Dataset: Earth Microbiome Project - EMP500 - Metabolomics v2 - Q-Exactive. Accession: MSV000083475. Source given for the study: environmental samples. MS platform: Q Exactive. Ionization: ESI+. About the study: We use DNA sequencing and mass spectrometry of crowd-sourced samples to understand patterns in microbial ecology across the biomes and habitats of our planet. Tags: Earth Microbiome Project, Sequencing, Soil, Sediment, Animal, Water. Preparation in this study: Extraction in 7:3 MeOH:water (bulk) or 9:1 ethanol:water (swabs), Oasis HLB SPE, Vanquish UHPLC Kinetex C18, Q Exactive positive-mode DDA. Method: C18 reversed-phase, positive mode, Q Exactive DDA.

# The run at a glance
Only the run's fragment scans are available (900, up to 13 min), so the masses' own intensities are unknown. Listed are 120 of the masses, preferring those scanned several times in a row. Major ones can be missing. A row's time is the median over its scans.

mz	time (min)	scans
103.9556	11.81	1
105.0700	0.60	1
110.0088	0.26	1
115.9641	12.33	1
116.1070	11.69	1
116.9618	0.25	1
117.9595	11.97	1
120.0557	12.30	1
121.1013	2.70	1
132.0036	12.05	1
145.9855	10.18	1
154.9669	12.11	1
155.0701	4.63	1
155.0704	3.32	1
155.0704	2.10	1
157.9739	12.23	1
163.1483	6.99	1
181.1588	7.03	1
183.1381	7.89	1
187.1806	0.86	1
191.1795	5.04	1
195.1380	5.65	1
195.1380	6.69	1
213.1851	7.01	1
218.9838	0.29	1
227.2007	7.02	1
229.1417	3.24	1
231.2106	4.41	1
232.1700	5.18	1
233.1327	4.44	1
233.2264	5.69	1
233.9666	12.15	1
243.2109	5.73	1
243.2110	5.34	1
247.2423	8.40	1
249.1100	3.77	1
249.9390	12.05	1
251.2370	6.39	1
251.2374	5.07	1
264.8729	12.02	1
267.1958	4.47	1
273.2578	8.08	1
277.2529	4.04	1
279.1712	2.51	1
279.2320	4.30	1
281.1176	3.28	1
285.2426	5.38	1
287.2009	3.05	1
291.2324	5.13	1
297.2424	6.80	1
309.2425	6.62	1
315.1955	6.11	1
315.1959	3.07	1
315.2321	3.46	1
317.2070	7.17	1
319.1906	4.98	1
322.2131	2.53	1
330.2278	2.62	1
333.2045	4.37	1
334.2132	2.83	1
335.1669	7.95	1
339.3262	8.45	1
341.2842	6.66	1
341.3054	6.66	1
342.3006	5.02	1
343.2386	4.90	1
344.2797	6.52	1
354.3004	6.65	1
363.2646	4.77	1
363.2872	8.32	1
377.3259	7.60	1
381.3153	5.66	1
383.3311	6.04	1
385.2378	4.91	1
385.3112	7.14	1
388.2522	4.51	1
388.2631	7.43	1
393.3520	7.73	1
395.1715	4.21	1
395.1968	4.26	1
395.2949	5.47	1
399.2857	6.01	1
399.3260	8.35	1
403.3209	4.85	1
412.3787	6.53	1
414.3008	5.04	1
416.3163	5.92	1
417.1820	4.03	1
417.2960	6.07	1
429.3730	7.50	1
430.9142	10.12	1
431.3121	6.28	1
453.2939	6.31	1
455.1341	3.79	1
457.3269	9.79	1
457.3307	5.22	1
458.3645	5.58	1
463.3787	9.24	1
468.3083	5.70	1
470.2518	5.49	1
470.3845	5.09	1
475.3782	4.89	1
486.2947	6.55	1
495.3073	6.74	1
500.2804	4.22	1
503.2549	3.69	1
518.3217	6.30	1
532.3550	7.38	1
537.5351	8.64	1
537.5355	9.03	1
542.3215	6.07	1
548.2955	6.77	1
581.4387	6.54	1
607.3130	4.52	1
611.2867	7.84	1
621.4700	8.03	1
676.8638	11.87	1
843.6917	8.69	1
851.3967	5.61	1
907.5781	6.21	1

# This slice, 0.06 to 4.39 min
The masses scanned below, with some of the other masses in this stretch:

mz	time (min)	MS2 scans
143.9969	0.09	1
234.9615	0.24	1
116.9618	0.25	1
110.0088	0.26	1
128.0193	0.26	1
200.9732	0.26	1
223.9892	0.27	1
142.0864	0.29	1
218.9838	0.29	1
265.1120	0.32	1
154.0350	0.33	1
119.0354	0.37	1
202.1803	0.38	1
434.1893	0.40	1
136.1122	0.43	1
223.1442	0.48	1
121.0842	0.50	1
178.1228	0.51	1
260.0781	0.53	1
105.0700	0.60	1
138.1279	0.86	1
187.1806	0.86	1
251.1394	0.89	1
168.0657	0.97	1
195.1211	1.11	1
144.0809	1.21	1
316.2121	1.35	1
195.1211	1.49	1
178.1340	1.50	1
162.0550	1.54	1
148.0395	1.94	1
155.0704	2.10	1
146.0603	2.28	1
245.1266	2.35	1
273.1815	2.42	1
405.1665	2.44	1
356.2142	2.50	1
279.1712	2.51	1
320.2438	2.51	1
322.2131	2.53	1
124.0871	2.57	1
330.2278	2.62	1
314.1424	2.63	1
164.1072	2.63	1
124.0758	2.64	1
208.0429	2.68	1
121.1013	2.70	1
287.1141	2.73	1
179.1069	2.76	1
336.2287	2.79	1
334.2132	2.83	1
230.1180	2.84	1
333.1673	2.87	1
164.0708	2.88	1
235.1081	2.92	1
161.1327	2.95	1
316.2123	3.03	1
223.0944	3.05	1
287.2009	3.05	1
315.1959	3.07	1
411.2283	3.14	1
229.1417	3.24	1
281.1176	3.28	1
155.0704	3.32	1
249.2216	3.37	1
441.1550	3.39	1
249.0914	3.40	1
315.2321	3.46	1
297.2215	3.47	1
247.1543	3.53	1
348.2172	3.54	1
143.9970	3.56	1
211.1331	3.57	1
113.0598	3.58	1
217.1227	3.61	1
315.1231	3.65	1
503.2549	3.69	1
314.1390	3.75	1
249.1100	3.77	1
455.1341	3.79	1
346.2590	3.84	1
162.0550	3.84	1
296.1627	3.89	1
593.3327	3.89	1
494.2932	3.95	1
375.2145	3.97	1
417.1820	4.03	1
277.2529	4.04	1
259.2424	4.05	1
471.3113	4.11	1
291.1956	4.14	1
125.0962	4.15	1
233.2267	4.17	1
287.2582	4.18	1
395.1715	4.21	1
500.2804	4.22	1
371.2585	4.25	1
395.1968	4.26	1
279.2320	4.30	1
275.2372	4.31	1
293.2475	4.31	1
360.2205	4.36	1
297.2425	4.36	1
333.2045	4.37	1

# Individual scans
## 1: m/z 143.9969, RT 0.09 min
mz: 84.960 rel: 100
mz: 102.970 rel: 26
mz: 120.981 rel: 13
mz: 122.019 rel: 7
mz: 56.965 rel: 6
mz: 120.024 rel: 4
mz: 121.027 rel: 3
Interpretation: Reads as inorganic or metal-containing ion. (p = 0.80)

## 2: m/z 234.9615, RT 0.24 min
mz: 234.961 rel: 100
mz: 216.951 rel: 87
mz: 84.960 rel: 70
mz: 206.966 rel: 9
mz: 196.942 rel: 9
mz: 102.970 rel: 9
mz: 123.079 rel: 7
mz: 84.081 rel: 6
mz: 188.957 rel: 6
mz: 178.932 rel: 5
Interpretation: Reads as inorganic or metal-containing ion. (p = 0.80)

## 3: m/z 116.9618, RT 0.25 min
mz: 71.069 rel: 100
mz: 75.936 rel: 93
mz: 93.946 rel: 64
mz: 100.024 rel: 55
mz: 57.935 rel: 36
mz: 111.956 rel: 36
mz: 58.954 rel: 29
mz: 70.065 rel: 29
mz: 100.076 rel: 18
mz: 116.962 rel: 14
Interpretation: Reads as inorganic or metal-containing ion. A better scan would help confirm this. (p = 0.78)

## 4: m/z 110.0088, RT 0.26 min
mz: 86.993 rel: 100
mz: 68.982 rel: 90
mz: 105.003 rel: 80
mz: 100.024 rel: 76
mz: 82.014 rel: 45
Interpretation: Probably not a sample metabolite as such: magnesium adduct ion, MgC3H4NO2+. (p = 0.97)

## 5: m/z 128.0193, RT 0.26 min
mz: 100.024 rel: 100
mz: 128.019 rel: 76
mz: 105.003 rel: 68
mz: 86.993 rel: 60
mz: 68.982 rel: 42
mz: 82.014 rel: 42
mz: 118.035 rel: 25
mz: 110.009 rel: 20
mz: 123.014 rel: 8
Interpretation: Probably not a sample metabolite as such: magnesium adduct ion, MgC3H6NO3+. (p = 0.73)

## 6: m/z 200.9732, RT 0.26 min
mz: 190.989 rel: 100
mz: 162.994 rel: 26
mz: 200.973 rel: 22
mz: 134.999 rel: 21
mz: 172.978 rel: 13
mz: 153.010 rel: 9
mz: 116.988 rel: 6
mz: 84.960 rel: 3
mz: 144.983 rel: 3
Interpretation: Probably not a sample metabolite as such: calcium adduct ion, CaC8H3NO3+. (p = 0.93)

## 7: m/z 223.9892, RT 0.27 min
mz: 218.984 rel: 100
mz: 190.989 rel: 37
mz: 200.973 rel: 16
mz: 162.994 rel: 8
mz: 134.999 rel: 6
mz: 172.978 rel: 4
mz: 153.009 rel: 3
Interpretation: Reads as metal adduct ion. (p = 0.58)

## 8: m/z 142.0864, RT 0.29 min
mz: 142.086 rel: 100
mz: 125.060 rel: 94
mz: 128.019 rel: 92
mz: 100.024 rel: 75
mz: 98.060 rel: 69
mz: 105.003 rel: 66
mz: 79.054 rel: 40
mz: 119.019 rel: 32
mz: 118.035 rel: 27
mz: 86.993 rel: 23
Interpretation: Ion formula probably C7H12NO2+. Some main peaks are unassigned, so the spectrum may be mixed.

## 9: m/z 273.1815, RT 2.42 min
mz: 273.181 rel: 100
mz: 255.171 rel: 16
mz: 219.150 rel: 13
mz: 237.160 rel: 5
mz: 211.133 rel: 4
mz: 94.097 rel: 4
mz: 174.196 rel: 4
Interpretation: Ion formula C13H25N2O4+; adduct and structure open. (p = 0.99).
Peak assignments:
273.181 precursor
255.171 C13H23N2O3+ (loss of H2O)
237.160 C13H21N2O2+ (loss of 2 H2O)
219.150 C13H19N2O+ (loss of 3 H2O)
211.133 C12H19O3+ (loss of CH6N2O)

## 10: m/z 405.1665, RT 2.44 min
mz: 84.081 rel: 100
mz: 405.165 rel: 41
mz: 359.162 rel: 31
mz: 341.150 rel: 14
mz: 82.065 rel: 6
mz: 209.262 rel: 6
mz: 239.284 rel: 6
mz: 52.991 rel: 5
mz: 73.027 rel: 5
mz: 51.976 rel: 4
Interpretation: Likely formula C20H24N2O7 ([M+H]+, ion C20H25N2O7+). (p = 0.83). Class: Harmala alkaloids. A better scan would help confirm this.
Possible structures for C20H24N2O7 [M+H]+ (probability):
15% OCC1OC(OCCC(O)c2nccc3c2[nH]c2ccccc23)C(O)C(O)C1O (in silico)
85% other
Peak assignments:
405.165 precursor
341.150 C19H21N2O4+ (loss of CH2O2 + H2O)
84.081 C5H10N+
82.065 C5H8N+

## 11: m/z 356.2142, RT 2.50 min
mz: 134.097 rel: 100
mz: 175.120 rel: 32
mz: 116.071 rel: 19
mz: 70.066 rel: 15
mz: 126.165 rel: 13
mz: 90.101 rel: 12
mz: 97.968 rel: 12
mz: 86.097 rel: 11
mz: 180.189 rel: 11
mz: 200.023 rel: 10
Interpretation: By mass alone: 134.097 C9H12N+, 116.071 C5H10NO2+, 86.097 C5H12N+, 70.066 C4H8N+.

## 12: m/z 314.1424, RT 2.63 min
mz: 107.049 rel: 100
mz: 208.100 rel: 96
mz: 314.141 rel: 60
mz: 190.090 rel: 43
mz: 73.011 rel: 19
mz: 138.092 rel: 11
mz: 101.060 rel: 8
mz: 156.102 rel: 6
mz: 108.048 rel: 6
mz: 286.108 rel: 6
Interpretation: Likely formula C15H23NO4S ([M+H]+, ion C15H24NO4S+). (p = 0.83).
Peak assignments:
314.141 precursor
208.100 C8H18NO3S+
190.090 C8H16NO2S+
156.102 C8H14NO2+
138.092 C8H12NO+
108.048 C3H10NOS+
107.049 C7H7O+
101.060 C5H9O2+
73.011 C3H5S+

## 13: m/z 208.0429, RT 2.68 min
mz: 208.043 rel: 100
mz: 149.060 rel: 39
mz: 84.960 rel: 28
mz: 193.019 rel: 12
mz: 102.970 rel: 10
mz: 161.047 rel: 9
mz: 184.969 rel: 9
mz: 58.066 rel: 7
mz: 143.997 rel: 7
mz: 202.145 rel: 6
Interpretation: Reads as inorganic or metal-containing ion. (p = 0.80)

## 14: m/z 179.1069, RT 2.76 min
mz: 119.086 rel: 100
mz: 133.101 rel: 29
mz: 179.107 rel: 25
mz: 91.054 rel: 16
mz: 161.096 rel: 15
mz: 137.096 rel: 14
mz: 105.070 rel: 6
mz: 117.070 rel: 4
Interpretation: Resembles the [M+H-H2O]+ spectrum of 3-hydroxy-4,6-nonadienoic acid (CCC=CC=CC(O)CC(=O)O, m/z 153.0910); the precursor differs by +C2H2. That gives C11H15O2+. Reads as C2H2 more (two carbons and a double bond). The formula is firmer than the structure.
Peak assignments:
179.107 precursor
161.096 C11H13O+ (loss of H2O)
137.096 C9H13O+ (loss of C2H2O)
133.101 C10H13+ (loss of CH2O2)
119.086 C9H11+ (loss of C2H4O2)
117.070 C9H9+ (loss of C2H6O2)
105.070 C8H9+ (loss of C3H6O2)
91.054 C7H7+ (loss of C4H8O2)

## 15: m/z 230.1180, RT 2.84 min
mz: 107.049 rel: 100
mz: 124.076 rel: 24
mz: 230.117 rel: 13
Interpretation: Ion formula C14H16NO2+; adduct and structure open. (p = 1.00).
Peak assignments:
230.117 precursor
124.076 C7H10NO+
107.049 C7H7O+

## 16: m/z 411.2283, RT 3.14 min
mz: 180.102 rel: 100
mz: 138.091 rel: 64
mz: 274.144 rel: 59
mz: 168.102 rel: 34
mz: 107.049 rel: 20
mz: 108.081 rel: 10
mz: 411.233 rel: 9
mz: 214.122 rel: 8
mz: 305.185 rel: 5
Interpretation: Likely formula C24H30N2O4 ([M+H]+, ion C24H31N2O4+). (p = 0.89).
Peak assignments:
411.233 precursor
274.144 C16H20NO3+
214.122 C14H16NO+
180.102 C10H14NO2+
168.102 C9H14NO2+
138.091 C8H12NO+
108.081 C7H10N+
107.049 C7H7O+

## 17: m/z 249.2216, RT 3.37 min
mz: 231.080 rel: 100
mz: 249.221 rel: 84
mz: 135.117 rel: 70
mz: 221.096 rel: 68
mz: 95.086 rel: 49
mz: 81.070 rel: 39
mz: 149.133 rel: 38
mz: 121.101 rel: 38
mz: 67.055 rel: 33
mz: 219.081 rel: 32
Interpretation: Ion formula C17H29O+; adduct and structure open. (p = 1.00).
Peak assignments:
249.221 precursor
149.133 C11H17+
135.117 C10H15+
95.086 C7H11+
81.070 C6H9+
67.055 C5H7+

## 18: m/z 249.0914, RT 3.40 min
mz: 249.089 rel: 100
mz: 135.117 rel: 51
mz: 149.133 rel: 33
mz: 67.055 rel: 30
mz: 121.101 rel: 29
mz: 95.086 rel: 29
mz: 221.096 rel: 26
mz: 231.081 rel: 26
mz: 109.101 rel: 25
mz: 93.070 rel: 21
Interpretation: Mass differences fit H2O to 231.081, CO to 221.096. By mass alone: 109.101 C8H13+, 95.086 C7H11+, 93.070 C7H9+, 67.055 C5H7+.

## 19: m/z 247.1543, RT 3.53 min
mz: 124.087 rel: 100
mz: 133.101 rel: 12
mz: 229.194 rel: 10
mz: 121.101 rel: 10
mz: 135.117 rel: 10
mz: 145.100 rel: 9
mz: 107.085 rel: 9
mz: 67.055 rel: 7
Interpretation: Ion formula probably C12H23O5+. This ion alone may not settle the call.

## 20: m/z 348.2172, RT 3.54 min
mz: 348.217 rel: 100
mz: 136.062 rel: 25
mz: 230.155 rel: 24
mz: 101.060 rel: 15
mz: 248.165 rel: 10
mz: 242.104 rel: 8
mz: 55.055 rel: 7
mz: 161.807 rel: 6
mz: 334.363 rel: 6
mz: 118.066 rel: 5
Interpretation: Ion formula probably C20H30NO4+. A better scan would help confirm this. (p = 0.87).
Possible structures for C20H30NO4 [M]+ (probability):
11% O=C(O)CCCCCCCC=Cc1cccc[n+]1CCCCC(=O)O (in silico)
3% O=C(O)CCCCCCCC=Cc1ccc[n+](CCCCC(=O)O)c1 (in silico)
86% other
Peak assignments:
348.217 precursor
248.165 C15H22NO2+
230.155 C15H20NO+
118.066 C8H8N+
101.060 C5H9O2+
55.055 C4H7+

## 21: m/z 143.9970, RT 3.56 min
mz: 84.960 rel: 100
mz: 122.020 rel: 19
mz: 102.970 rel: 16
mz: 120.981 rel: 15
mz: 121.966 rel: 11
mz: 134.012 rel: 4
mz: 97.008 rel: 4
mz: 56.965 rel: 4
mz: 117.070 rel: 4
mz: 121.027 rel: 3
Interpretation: Reads as inorganic or metal-containing ion. (p = 0.80)

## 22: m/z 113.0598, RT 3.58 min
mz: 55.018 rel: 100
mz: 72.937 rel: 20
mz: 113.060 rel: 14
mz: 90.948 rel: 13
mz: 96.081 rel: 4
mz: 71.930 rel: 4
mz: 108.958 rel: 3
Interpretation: Ion formula C6H9O2+; adduct and structure open. A better scan would help confirm this. (p = 0.97).
Possible structures for C6H10O3 [M+H-H2O]+ (probability):
8% 2-hydroxypropyl prop-2-enoate, C=CC(=O)OCC(C)O
3% 3-hydroxypropyl prop-2-enoate, C=CC(=O)OCCCO
89% other
Peak assignments:
113.060 precursor
55.018 C3H3O+ (loss of C3H6O)

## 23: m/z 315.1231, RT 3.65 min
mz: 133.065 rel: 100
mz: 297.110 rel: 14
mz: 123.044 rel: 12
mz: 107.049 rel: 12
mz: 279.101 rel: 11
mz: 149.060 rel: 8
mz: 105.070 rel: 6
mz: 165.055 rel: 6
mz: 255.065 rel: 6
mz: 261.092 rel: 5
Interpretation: Likely formula C18H18O5 ([M+H]+, ion C18H19O5+). (p = 0.97). Class: Furanoid lignans.
Possible structures for C18H18O5 [M+H]+ (probability):
26% 5-Hydroxyenterolactone, O=C1OCC(Cc2cccc(O)c2)C1Cc1cc(O)cc(O)c1
10% 4'-Hydroxyenterolactone, O=C1OCC(Cc2ccc(O)c(O)c2)C1Cc1cccc(O)c1
8% 4-Hydroxyenterolactone, O=C1OCC(Cc2cccc(O)c2)C1Cc1ccc(O)c(O)c1
4% 6'-Hydroxyenterolactone, O=C1OCC(Cc2cc(O)ccc2O)C1Cc1cccc(O)c1
4% 6-Hydroxyenterolactone, O=C1OCC(Cc2cccc(O)c2)C1Cc1cc(O)ccc1O
48% other
Peak assignments:
279.101 C18H15O3+ (loss of 2 H2O)
255.065 C15H11O4+ (loss of C3H8O)
165.055 C9H9O3+
149.060 C9H9O2+
133.065 C9H9O+
123.044 C7H7O2+
107.049 C7H7O+
105.070 C8H9+

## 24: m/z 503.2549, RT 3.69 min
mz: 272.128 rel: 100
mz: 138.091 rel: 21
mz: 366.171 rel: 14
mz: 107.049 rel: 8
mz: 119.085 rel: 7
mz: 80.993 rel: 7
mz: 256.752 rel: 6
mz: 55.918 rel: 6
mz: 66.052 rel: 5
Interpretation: Ion formula probably C30H35N2O5+. (p = 0.64).
Peak assignments:
366.171 C22H24NO4+
272.128 C16H18NO3+
138.091 C8H12NO+
119.085 C9H11+
107.049 C7H7O+

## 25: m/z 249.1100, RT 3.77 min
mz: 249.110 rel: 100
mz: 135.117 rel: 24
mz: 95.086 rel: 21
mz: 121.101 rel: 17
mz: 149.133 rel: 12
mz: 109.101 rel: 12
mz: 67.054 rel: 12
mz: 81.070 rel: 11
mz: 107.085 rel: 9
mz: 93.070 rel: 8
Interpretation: Likely formula C12H18O4 ([M+Na]+, ion C12H18NaO4+). (p = 0.89).
Peak assignments:
249.110 precursor
135.117 C10H15+
109.101 C8H13+
107.085 C8H11+
95.086 C7H11+
93.070 C7H9+
81.070 C6H9+
67.054 C5H7+

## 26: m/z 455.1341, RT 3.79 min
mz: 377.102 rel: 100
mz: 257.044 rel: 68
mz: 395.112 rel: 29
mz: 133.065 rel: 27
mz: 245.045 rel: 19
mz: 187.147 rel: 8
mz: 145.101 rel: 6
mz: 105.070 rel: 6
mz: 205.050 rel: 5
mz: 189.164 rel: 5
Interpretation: Ion formula probably C24H23O9+. (p = 0.76).
Peak assignments:
395.112 C22H19O7+ (loss of C2H4O2)
377.102 C22H17O6+ (loss of C2H6O3)
257.044 C14H9O5+
245.045 C13H9O5+
205.050 C11H9O4+
145.101 C11H13+
133.065 C9H9O+
105.070 C8H9+

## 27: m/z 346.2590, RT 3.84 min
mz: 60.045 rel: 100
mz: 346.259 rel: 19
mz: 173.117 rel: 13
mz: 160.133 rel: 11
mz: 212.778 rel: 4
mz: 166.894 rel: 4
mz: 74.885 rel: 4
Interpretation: Ion formula probably C18H36NO5+. A better scan would help confirm this. (p = 0.83).
Peak assignments:
346.259 precursor
173.117 C9H17O3+
160.133 C8H18NO2+
60.045 C2H6NO+

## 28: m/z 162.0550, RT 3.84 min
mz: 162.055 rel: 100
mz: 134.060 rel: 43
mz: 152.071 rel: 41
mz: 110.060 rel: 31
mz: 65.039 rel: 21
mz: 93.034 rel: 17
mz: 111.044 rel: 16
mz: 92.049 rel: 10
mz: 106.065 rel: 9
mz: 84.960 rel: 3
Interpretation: Tentatively 3-acetamidobenzoic acid, CC(=O)Nc1cccc(C(=O)O)c1 (C9H9NO3, [M+H-H2O]+). (p = 0.68).
Possible structures for C9H9NO3 [M+H-H2O]+ (probability):
68% 3-acetamidobenzoic acid, CC(=O)Nc1cccc(C(=O)O)c1
32% other
Peak assignments:
162.055 precursor
134.060 C8H8NO+ (loss of CO)
106.065 C7H8N+ (loss of C2O2)
93.034 C6H5O+ (loss of C3H3NO)
92.049 C6H6N+ (loss of C3H2O2)
65.039 C5H5+ (loss of C4H3NO2)

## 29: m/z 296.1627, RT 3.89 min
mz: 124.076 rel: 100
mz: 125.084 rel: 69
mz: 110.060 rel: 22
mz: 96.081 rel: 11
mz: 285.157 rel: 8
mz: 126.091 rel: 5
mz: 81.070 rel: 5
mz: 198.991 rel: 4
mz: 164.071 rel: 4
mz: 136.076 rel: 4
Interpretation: By mass alone: 126.091 C7H12NO+, 124.076 C7H10NO+, 110.060 C6H8NO+, 96.081 C6H10N+. Candidate ion formulas, none certain: C12H27NO5P+, score 0.23.

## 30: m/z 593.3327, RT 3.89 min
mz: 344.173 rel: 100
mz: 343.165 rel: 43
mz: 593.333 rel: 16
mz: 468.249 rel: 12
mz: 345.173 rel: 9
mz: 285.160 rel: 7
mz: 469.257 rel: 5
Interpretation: Likely formula C33H44N4O6 ([M+H]+, ion C33H45N4O6+). (p = 0.74). Class: Tetrapyrroles and derivatives.
Possible structures for C33H44N4O6 [M+H]+ (probability):
16% CCC1=C(C)C(Cc2[nH]c(C=C3N=C(CC4NC(=O)C(C)C4CC)C(C)=C3CCC(=O)O)c(CCC(=O)O)c2C)NC1=O (in silico)
84% other
Peak assignments:
593.333 precursor
468.249 C26H34N3O5+
344.173 C19H24N2O4+•
343.165 C19H23N2O4+
285.160 C17H21N2O2+

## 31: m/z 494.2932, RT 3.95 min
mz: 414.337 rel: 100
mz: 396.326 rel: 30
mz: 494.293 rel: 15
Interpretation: Likely formula C27H43NO5S ([M+H]+, ion C27H44NO5S+). (p = 0.76).
Possible structures for C27H43NO5S [M+H]+ (probability):
10% CC1CCC2C(C)C3CCC4C(CC5C4CC(=O)C4CC(OS(=O)(=O)O)CCC45C)C3CN2C1 (in silico)
3% CC1CCC2C(C)C3CCC4C(CC5C4CC(OS(=O)(=O)O)C4CC(=O)CCC45C)C3CN2C1 (in silico)
87% other
Peak assignments:
494.293 precursor
414.337 C27H44NO2+ (loss of SO3)
396.326 C27H42NO+ (loss of H2O4S)

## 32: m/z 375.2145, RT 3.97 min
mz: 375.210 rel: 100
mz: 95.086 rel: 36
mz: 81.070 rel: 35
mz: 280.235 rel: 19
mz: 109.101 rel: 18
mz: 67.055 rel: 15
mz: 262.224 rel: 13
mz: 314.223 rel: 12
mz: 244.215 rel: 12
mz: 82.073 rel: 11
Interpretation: By mass alone: 109.101 C8H13+, 95.086 C7H11+, 81.070 C6H9+, 67.055 C5H7+.

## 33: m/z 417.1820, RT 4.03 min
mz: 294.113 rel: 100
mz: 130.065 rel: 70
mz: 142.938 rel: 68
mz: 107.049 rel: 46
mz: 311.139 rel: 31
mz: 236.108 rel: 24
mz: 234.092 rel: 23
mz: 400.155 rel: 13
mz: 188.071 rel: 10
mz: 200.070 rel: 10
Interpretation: Likely formula C25H24N2O4 ([M+H]+, ion C25H25N2O4+). (p = 0.94).
Peak assignments:
400.155 C25H22NO4+ (loss of NH3)
311.139 C18H19N2O3+
294.113 C18H16NO3+
236.108 C16H14NO+
234.092 C16H12NO+
200.070 C12H10NO2+
188.071 C11H10NO2+
130.065 C9H8N+
107.049 C7H7O+

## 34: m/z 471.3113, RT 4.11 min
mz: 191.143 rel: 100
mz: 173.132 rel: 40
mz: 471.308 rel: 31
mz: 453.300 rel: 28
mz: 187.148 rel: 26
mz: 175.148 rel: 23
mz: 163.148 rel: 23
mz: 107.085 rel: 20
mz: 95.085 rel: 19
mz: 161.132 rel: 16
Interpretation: Ion formula C29H43O5+; adduct and structure open. (p = 1.00).
Peak assignments:
471.308 precursor
453.300 C29H41O4+ (loss of H2O)
191.143 C13H19O+
187.148 C14H19+
175.148 C13H19+
173.132 C13H17+
163.148 C12H19+
161.132 C12H17+
107.085 C8H11+
95.085 C7H11+

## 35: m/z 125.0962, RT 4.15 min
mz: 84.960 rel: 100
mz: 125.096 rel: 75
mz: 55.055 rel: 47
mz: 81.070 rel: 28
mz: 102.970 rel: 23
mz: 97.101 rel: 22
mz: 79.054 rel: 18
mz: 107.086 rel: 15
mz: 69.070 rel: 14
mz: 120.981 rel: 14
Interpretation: Likely formula C8H12O ([M+H]+, ion C8H13O+).

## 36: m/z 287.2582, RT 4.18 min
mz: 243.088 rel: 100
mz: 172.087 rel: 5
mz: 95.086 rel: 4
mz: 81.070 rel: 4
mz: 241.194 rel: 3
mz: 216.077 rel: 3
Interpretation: Ion formula C17H35O3+; adduct and structure open. This ion alone may not settle the call. Some main peaks are unassigned, so the spectrum may be mixed.

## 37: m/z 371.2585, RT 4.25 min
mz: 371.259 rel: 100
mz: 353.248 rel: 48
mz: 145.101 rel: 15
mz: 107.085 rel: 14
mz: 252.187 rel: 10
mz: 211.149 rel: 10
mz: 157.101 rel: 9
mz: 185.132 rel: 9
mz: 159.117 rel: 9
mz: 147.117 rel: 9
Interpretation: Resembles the [M+H-2H2O]+ spectrum of Muricholic acid (CC(CCC(=O)O)C1CCC2C3C(O)C(O)C4CC(O)CCC4(C)C3CCC12C, m/z 373.2737); the precursor differs by -H2. That gives C24H35O3+. The formula is firmer than the structure.
Peak assignments:
371.259 precursor
353.248 C24H33O2+ (loss of H2O)
252.187 C19H24+•
211.149 C16H19+
185.132 C14H17+
159.117 C12H15+
157.101 C12H13+
147.117 C11H15+
145.101 C11H13+
107.085 C8H11+

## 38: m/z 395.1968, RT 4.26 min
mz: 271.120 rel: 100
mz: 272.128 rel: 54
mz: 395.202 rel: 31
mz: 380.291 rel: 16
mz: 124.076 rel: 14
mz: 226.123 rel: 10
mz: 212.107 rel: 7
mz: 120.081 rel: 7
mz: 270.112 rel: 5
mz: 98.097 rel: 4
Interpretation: Ion formula probably C23H27N2O4+. (p = 0.81).
Peak assignments:
272.128 C16H18NO3+
271.120 C16H17NO3+•
226.123 C15H16NO+
212.107 C14H14NO+
124.076 C7H10NO+
120.081 C8H10N+
98.097 C6H12N+

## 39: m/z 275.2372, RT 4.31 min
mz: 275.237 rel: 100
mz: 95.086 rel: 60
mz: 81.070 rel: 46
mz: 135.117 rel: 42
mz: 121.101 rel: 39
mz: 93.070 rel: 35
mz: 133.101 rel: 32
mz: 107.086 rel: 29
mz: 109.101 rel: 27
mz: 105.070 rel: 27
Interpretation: Ion formula C19H31O+; adduct and structure open. (p = 1.00).
Peak assignments:
275.237 precursor
135.117 C10H15+
133.101 C10H13+
109.101 C8H13+
107.086 C8H11+
105.070 C8H9+
95.086 C7H11+
93.070 C7H9+
81.070 C6H9+

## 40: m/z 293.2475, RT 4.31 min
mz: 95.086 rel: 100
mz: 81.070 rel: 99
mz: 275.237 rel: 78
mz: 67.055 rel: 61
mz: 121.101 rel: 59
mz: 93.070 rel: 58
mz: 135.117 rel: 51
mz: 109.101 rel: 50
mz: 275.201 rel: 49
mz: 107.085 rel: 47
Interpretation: A weak lead: FA 18:3 methyl ester, C19H32O2, [M+H]+. (p = 0.55).
Peak assignments:
275.237 C19H31O+ (loss of H2O)
135.117 C10H15+
109.101 C8H13+
107.085 C8H11+
95.086 C7H11+
93.070 C7H9+
81.070 C6H9+
67.055 C5H7+

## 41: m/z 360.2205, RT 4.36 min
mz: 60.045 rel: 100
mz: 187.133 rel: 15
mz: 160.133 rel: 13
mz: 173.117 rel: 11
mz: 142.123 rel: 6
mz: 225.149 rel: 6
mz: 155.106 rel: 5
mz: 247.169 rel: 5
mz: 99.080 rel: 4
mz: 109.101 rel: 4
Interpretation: Ion formula probably C18H34NO4S+. (p = 0.74).
Peak assignments:
247.169 C16H23O2+
225.149 C13H21O3+
187.133 C10H19O3+
173.117 C9H17O3+
160.133 C8H18NO2+
155.106 C9H15O2+
142.123 C8H16NO+
99.080 C6H11O+
60.045 C2H6NO+

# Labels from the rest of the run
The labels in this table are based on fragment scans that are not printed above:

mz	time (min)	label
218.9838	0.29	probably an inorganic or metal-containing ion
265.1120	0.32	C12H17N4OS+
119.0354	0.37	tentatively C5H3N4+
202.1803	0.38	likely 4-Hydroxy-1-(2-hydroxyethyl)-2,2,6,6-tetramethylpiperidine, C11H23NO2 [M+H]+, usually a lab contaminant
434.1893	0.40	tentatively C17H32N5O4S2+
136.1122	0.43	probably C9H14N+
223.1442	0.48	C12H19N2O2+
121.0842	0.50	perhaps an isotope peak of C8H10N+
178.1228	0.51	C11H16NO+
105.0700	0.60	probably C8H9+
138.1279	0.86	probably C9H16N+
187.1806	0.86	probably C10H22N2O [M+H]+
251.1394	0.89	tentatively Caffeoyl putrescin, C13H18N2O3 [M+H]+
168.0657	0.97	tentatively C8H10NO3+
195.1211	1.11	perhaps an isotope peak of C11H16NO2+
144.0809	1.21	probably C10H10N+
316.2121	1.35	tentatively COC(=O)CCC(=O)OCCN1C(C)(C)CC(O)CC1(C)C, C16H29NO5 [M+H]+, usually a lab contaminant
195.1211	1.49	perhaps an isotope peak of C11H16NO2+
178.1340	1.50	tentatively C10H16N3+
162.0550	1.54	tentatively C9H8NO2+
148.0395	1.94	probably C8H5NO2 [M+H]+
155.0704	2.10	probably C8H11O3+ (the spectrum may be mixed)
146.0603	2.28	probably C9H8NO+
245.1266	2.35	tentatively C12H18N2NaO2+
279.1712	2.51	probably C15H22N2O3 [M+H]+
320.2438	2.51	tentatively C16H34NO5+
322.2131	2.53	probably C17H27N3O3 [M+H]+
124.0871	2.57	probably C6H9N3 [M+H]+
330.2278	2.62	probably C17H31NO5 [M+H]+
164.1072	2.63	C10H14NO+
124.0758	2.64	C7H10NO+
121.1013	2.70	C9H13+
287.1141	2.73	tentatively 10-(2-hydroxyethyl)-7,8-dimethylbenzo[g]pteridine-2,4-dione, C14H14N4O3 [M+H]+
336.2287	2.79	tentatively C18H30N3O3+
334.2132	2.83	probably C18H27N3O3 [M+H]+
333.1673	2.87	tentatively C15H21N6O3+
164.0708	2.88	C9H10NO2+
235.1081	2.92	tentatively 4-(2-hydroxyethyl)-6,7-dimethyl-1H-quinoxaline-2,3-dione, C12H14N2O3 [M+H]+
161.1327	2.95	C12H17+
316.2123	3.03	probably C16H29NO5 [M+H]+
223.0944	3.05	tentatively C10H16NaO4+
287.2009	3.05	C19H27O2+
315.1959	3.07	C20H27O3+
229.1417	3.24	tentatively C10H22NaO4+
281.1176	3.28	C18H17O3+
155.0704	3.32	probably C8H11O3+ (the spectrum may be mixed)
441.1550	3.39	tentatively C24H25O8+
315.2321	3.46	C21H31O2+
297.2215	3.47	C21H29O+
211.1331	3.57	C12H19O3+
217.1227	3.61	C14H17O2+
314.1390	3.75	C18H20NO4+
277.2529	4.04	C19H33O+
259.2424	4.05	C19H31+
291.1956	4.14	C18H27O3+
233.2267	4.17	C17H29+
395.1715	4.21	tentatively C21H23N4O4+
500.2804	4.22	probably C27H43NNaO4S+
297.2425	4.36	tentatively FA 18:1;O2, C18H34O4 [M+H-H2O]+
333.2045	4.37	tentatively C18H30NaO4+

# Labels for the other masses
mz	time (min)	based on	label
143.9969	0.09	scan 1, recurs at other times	probably an inorganic or metal-containing ion (perhaps background, or a peak's tail)
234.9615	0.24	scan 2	probably an inorganic or metal-containing ion
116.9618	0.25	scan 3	probably an inorganic or metal-containing ion
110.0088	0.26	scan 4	probably a magnesium adduct ion
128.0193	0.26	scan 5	probably a magnesium adduct ion
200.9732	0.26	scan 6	probably a calcium adduct ion
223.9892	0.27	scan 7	probably a metal adduct ion
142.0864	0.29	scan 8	tentatively C7H12NO2+ (the spectrum may be mixed)
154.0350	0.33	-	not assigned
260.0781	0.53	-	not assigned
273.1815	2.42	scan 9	C13H25N2O4+
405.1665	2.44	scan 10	probably C20H24N2O7 [M+H]+
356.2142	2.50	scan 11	not assigned
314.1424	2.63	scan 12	probably C15H23NO4S [M+H]+
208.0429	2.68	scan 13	probably an inorganic or metal-containing ion
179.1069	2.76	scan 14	C11H15O2+
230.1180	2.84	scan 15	C14H16NO2+
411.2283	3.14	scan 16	probably C24H30N2O4 [M+H]+
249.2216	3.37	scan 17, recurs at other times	C17H29O+ (perhaps background, or a peak's tail)
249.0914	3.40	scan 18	not assigned
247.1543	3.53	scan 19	tentatively C12H23O5+
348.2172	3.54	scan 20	tentatively C20H30NO4+
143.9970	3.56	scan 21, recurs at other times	probably an inorganic or metal-containing ion (perhaps background, or a peak's tail)
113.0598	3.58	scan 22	probably C6H9O2+
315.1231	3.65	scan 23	probably C18H18O5 [M+H]+
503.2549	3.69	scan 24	tentatively C30H35N2O5+
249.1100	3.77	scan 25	probably C12H18O4 [M+Na]+
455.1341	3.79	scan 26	tentatively C24H23O9+
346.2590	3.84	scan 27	tentatively C18H36NO5+
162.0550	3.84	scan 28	tentatively 3-acetamidobenzoic acid, C9H9NO3 [M+H-H2O]+
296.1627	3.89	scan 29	not assigned
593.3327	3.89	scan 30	probably C33H44N4O6 [M+H]+
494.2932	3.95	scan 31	probably C27H43NO5S [M+H]+
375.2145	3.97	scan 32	not assigned
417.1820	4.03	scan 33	probably C25H24N2O4 [M+H]+
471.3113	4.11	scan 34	C29H43O5+
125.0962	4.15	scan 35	probably C8H12O [M+H]+
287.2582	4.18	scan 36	probably C17H35O3+ (the spectrum may be mixed)
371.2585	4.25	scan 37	C24H35O3+
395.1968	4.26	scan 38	tentatively C23H27N2O4+
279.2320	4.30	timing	probably [M+H-2H2O]+ of the molecule that gives 297.2425 (tentatively FA 18:1;O2)
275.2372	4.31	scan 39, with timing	probably [M+H-H2O]+ of the molecule that gives 293.2475 (tentatively FA 18:3 methyl ester)
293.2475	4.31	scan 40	tentatively FA 18:3 methyl ester, C19H32O2 [M+H]+
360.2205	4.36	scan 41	tentatively C18H34NO4S+

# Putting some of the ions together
- At 4.31 min, 2 masses probably come from one molecule, tentatively FA 18:3 methyl ester (C19H32O2): 293.2475 [M+H]+ and 275.2372 [M+H-H2O]+.
- At 4.36 min, 2 masses probably come from one molecule, tentatively FA 18:1;O2 (C18H34O4): 297.2425 [M+H-H2O]+ and 279.2320 [M+H-2H2O]+.